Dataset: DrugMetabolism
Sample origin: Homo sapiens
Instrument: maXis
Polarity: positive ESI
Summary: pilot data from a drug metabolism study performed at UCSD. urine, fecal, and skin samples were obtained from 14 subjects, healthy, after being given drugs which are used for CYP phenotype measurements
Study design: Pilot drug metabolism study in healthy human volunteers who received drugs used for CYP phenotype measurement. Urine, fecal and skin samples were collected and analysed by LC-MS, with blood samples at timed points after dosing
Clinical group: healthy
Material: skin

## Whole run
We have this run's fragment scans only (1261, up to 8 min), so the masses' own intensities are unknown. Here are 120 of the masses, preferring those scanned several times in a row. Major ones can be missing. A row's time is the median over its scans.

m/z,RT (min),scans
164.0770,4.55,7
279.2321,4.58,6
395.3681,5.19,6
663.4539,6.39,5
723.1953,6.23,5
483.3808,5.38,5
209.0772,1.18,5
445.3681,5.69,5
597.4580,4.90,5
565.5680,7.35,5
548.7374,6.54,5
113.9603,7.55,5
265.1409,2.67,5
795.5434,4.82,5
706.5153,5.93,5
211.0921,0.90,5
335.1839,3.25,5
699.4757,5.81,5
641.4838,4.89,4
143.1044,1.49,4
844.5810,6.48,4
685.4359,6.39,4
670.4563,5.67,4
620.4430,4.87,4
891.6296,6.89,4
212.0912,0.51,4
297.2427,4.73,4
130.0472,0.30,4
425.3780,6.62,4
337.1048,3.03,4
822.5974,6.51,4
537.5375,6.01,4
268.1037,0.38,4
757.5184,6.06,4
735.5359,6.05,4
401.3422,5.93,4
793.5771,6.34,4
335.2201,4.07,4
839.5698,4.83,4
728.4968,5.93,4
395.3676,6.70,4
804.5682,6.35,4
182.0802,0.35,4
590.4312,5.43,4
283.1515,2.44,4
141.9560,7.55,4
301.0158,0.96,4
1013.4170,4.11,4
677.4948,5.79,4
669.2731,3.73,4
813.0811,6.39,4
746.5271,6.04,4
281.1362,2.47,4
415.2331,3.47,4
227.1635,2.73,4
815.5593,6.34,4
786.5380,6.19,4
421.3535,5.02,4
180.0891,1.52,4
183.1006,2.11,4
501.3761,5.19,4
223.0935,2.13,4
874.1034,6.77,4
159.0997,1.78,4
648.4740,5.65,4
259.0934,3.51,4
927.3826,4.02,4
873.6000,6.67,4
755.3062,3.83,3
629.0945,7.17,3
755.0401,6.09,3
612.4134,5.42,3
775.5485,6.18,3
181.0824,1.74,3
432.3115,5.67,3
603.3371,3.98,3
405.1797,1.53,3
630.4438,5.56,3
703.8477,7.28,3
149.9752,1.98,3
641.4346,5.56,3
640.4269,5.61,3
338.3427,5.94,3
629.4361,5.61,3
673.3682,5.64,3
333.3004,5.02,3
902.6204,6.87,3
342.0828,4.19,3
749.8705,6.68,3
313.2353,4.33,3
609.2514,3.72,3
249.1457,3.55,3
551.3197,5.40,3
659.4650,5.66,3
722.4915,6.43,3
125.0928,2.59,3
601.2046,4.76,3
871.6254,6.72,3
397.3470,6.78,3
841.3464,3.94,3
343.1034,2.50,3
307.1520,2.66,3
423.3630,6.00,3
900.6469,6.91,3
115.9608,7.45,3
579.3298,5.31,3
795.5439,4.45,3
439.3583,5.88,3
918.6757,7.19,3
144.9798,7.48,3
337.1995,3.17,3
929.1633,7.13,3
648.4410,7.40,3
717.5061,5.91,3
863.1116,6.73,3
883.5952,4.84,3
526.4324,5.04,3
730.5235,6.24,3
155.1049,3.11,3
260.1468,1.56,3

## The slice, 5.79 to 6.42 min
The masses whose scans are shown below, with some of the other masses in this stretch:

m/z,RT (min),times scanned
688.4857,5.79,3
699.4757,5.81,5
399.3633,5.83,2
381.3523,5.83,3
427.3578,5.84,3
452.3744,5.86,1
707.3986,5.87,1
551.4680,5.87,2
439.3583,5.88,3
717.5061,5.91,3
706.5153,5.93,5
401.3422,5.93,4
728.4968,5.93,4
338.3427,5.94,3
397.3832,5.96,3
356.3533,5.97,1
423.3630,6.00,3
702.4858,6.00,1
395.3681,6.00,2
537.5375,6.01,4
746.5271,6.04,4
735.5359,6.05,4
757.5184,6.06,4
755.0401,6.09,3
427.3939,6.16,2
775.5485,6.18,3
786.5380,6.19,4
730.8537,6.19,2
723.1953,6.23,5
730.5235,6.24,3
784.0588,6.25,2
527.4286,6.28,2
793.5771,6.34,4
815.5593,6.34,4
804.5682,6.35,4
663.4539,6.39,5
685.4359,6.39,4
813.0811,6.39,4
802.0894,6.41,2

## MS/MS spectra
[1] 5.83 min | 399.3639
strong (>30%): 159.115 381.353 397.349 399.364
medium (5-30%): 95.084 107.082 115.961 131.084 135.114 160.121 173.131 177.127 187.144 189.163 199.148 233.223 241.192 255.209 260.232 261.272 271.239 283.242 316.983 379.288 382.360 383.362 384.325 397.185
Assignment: Tentative composition C28H47O+. Class: Steroids and steroid derivatives.
Assigned peaks:
  399.364 C28H47O+ (precursor)
  381.353 C28H45+ (loss of H2O)
  283.242 C21H31+ (loss of C7H16O)
  271.239 C20H31+ (loss of C8H16O)
  255.209 C19H27+ (loss of C9H20O)
  241.192 C18H25+ (loss of C10H22O)
  233.223 C17H29+ (loss of C11H18O)
  199.148 C15H19+
  189.163 C14H21+
  177.127 C12H17O+
  173.131 C13H17+
  159.115 C12H15+
  131.084 C10H11+
  95.084 C7H11+

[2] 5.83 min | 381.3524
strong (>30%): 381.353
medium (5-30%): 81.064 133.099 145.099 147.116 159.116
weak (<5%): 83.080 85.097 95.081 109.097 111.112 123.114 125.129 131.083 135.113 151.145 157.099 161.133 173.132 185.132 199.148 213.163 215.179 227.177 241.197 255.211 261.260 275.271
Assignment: Ion formula C28H45+; adduct and structure open. Class: Steroids and steroid derivatives.
Assigned peaks:
  381.353 C28H45+ (precursor)
  275.271 C20H35+ (loss of C8H10)
  255.211 C19H27+ (loss of C9H18)
  227.177 C17H23+ (loss of C11H22)
  215.179 C16H23+ (loss of C12H22)
  213.163 C16H21+ (loss of C12H24)
  199.148 C15H19+ (loss of C13H26)
  185.132 C14H17+ (loss of C14H28)
  173.132 C13H17+
  161.133 C12H17+
  159.116 C12H15+
  157.099 C12H13+
  147.116 C11H15+
  145.099 C11H13+

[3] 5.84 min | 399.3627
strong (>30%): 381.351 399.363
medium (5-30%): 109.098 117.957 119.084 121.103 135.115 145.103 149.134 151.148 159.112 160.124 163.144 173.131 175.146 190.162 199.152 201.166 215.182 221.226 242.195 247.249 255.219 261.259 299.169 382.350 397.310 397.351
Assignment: Ion formula C28H47O+; adduct and structure open.

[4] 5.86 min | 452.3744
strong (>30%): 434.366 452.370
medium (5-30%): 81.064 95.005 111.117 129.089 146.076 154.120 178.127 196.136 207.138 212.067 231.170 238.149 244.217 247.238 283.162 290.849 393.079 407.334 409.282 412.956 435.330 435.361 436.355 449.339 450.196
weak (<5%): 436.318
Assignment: Tentative composition C27H50NO4+. This scan alone may not settle the call.

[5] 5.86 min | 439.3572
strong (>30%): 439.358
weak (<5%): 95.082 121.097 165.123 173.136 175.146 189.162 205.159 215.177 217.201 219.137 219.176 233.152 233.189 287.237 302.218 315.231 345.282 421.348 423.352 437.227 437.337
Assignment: Tentative composition C30H47O2+.

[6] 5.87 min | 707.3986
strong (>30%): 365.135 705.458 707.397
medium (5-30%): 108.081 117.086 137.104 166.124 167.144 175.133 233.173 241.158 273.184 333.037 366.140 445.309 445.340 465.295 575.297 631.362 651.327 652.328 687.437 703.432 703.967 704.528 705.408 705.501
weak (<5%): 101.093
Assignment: Low-mass fragments fit 167.144 C11H19O+, 108.081 C7H10N+. No formula scored well. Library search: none.

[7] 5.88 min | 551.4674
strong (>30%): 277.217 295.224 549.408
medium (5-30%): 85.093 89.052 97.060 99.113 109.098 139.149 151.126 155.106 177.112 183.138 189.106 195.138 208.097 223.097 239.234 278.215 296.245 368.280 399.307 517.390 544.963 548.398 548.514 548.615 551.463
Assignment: Tentative composition C34H63O5+.

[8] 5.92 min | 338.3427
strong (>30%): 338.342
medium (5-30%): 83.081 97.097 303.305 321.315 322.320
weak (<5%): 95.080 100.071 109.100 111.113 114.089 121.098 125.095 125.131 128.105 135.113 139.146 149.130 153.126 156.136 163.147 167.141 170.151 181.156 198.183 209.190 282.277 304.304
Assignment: C22H44NO+; most likely C22H43NO as [M+H]+. No structure assigned. Class: Fatty Acyls.
Assigned peaks:
  338.342 C22H44NO+ (precursor)
  321.315 C22H41O+ (loss of NH3)
  303.305 C22H39+ (loss of H2O + NH3)
  282.277 C18H36NO+ (loss of C4H8)
  209.190 C14H25O+ (loss of C8H19N)
  198.183 C12H24NO+ (loss of C10H20)
  167.141 C11H19O+ (loss of C11H25N)
  163.147 C12H19+
  156.136 C9H18NO+ (loss of C13H26)
  153.126 C10H17O+ (loss of C12H27N)
  128.105 C7H14NO+
  125.131 C9H17+
  125.095 C8H13O+
  109.100 C8H13+

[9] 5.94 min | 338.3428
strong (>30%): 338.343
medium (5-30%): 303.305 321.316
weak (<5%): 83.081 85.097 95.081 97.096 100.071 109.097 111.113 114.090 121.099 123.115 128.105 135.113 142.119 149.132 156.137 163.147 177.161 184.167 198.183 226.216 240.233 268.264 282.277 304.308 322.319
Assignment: Lipid FA 22:1 amide (C22H43NO, [M+H]+); chains and positions are not fixed.
Assigned peaks:
  338.343 C22H44NO+ (precursor)
  321.316 C22H41O+ (loss of NH3)
  303.305 C22H39+ (loss of H2O + NH3)
  282.277 C18H36NO+ (loss of C4H8)
  268.264 C17H34NO+ (loss of C5H10)
  240.233 C15H30NO+ (loss of C7H14)
  226.216 C14H28NO+ (loss of C8H16)
  198.183 C12H24NO+ (loss of C10H20)
  184.167 C11H22NO+ (loss of C11H22)
  177.161 C13H21+
  163.147 C12H19+
  156.137 C9H18NO+ (loss of C13H26)
  149.132 C11H17+
  123.115 C9H15+
  121.099 C9H13+
  114.090 C6H12NO+

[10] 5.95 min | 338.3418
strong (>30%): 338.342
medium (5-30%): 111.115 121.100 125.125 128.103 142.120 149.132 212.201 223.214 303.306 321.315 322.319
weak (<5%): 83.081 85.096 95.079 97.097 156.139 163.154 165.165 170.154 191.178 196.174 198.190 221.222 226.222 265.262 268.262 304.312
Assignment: C22H44NO+; most likely C22H43NO as [M+H]+. No structure assigned.

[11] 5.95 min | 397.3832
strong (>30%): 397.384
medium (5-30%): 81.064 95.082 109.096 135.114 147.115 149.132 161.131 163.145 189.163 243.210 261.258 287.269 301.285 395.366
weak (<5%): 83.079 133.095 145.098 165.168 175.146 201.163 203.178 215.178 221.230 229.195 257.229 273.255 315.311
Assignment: Ion formula C29H49+; adduct and structure open.
Assigned peaks:
  397.384 C29H49+ (precursor)
  301.285 C22H37+ (loss of C7H12)
  287.269 C21H35+ (loss of C8H14)
  273.255 C20H33+ (loss of C9H16)
  261.258 C19H33+ (loss of C10H16)
  243.210 C18H27+ (loss of C11H22)
  229.195 C17H25+ (loss of C12H24)
  215.178 C16H23+ (loss of C13H26)
  203.178 C15H23+ (loss of C14H26)
  201.163 C15H21+ (loss of C14H28)
  189.163 C14H21+
  175.146 C13H19+
  161.131 C12H17+
  149.132 C11H17+
  147.115 C11H15+

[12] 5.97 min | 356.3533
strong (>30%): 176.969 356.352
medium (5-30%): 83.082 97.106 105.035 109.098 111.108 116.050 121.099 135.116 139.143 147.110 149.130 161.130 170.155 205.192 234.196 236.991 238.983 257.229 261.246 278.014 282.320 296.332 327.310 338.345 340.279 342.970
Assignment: Tentative composition C22H46NO2+.

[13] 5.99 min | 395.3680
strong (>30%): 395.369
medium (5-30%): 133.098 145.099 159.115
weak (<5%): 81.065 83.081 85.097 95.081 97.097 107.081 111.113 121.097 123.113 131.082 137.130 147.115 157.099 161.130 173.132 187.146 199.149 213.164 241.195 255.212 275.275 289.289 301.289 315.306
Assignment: Tentative composition C29H47+. Class: Steroids and steroid derivatives.
Structure candidates, most likely first:
  0.19 Ikshusterol, CCC(CCC(C)C1CCC2C3C(O)C=C4CC(O)CCC4(C)C3CCC12C)C(C)C as [M+H-2H2O]+
  0.04 Stigmast-4-ene-3,6-diol, CCC(CCC(C)C1CCC2C3CC(O)C4=CC(O)CCC4(C)C3CCC12C)C(C)C as [M+H-2H2O]+
  0.04 CCC(CCC(C)C1CCC2C3C=CC4=CC=CCC4(C)C3CCC12C)C(C)C as [M+H]+
  0.73 not listed
Assigned peaks:
  395.369 C29H47+ (precursor)
  315.306 C23H39+ (loss of C6H8)
  301.289 C22H37+ (loss of C7H10)
  289.289 C21H37+ (loss of C8H10)
  275.275 C20H35+ (loss of C9H12)
  255.212 C19H27+ (loss of C10H20)
  241.195 C18H25+ (loss of C11H22)
  213.164 C16H21+ (loss of C13H26)
  199.149 C15H19+ (loss of C14H28)
  187.146 C14H19+
  173.132 C13H17+
  161.130 C12H17+
  159.115 C12H15+
  157.099 C12H13+
  147.115 C11H15+

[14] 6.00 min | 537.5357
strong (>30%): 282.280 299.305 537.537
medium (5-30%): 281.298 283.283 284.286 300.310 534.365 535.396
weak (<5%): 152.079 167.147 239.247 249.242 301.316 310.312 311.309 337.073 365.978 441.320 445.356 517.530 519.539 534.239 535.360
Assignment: Tentatively N-[2-(hexadecanoylamino)ethyl]hexadecanamide, CCCCCCCCCCCCCCCC(=O)NCCNC(=O)CCCCCCCCCCCCCCC or a related isomer (C34H68N2O2, [M+H]+). Class: Fatty Acyls. This scan alone may not settle the call.
Assigned peaks:
  537.537 C34H69N2O2+ (precursor)
  299.305 C18H39N2O+
  282.280 C18H36NO+

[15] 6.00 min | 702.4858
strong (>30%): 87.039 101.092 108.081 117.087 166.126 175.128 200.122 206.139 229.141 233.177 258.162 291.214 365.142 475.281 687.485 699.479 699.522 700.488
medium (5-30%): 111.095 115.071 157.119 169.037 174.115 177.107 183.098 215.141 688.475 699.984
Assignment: Low-mass fragments fit 108.081 C7H10N+. No formula scored well. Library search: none.

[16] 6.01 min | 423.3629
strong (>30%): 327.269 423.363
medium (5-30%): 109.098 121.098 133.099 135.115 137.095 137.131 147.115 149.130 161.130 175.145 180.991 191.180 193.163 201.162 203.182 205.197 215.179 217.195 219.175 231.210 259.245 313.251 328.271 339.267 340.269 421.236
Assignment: C30H47O+; most likely C30H46O as [M+H]+. No structure assigned.
Assigned peaks:
  423.363 C30H47O+ (precursor)
  339.267 C24H35O+ (loss of C6H12)
  327.269 C23H35O+ (loss of C7H12)
  313.251 C22H33O+ (loss of C8H14)
  231.210 C17H27+ (loss of C13H20O)
  219.175 C15H23O+
  217.195 C16H25+
  215.179 C16H23+
  201.162 C15H21+
  191.180 C14H23+
  161.130 C12H17+
  147.115 C11H15+
  137.131 C10H17+
  137.095 C9H13O+
  135.115 C10H15+

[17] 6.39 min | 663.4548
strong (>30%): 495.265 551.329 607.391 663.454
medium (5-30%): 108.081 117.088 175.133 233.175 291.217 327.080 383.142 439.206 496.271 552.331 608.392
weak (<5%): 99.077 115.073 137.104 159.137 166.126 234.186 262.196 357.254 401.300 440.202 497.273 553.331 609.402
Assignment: C42H63O4P, [M+H]+: Tris(2,4-di-tert-butylphenyl)phosphate or an isomer (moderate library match). CC(C)(C)c1ccc(OP(=O)(Oc2ccc(C(C)(C)C)cc2C(C)(C)C)Oc2ccc(C(C)(C)C)cc2C(C)(C)C)c(C(C)(C)C)c1. Class: Organic phosphoric acids and derivatives.
Assigned peaks:
  609.402 C38H58O4P+ (loss of C4H6)
  607.391 C38H56O4P+ (loss of C4H8)
  551.329 C34H48O4P+ (loss of C8H16)
  495.265 C30H40O4P+ (loss of C12H24)
  439.206 C26H32O4P+
  383.142 C22H24O4P+

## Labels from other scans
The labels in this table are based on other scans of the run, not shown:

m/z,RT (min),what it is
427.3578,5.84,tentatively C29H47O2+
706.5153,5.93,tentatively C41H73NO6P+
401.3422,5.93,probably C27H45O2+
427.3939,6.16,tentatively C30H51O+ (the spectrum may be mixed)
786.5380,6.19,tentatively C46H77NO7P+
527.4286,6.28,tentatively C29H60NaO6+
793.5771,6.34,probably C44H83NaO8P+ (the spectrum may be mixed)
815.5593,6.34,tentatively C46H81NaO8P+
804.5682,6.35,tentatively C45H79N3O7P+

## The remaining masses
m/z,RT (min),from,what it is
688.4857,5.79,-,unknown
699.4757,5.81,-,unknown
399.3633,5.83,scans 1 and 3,tentatively C28H47O+
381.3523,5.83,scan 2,C28H45+
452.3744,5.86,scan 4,tentatively C27H50NO4+
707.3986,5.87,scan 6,unknown
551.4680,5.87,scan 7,tentatively C34H63O5+
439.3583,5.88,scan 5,tentatively C30H47O2+
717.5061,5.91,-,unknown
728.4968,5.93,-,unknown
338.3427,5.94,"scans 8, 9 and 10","FA 22:1 amide, C22H43NO [M+H]+, usually a lab contaminant"
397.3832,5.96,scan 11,C29H49+
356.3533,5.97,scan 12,tentatively C22H46NO2+
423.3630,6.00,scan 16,probably C30H46O [M+H]+
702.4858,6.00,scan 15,unknown
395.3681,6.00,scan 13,tentatively C29H47+
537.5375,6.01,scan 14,"tentatively N-[2-(hexadecanoylamino)ethyl]hexadecanamide or an isomer, C34H68N2O2 [M+H]+, usually a lab contaminant"
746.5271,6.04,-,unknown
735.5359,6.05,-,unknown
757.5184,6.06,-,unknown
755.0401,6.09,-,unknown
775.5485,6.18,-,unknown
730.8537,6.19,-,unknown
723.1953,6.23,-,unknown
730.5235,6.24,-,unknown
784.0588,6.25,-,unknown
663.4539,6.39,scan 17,"tentatively Tris(2,4-di-tert-butylphenyl)phosphate or an isomer, C42H63O4P [M+H]+, usually a lab contaminant"
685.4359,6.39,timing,"probably [M+Na]+ of the molecule that gives 663.4539 (tentatively Tris(2,4-di-tert-butylphenyl)phosphate or an isomer), usually a lab contaminant"
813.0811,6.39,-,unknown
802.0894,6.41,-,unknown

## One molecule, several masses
- At 6.39 min, 2 masses probably come from one molecule, tentatively Tris(2,4-di-tert-butylphenyl)phosphate or an isomer (C42H63O4P), usually a lab contaminant: 663.4539 [M+H]+ and 685.4359 [M+Na]+.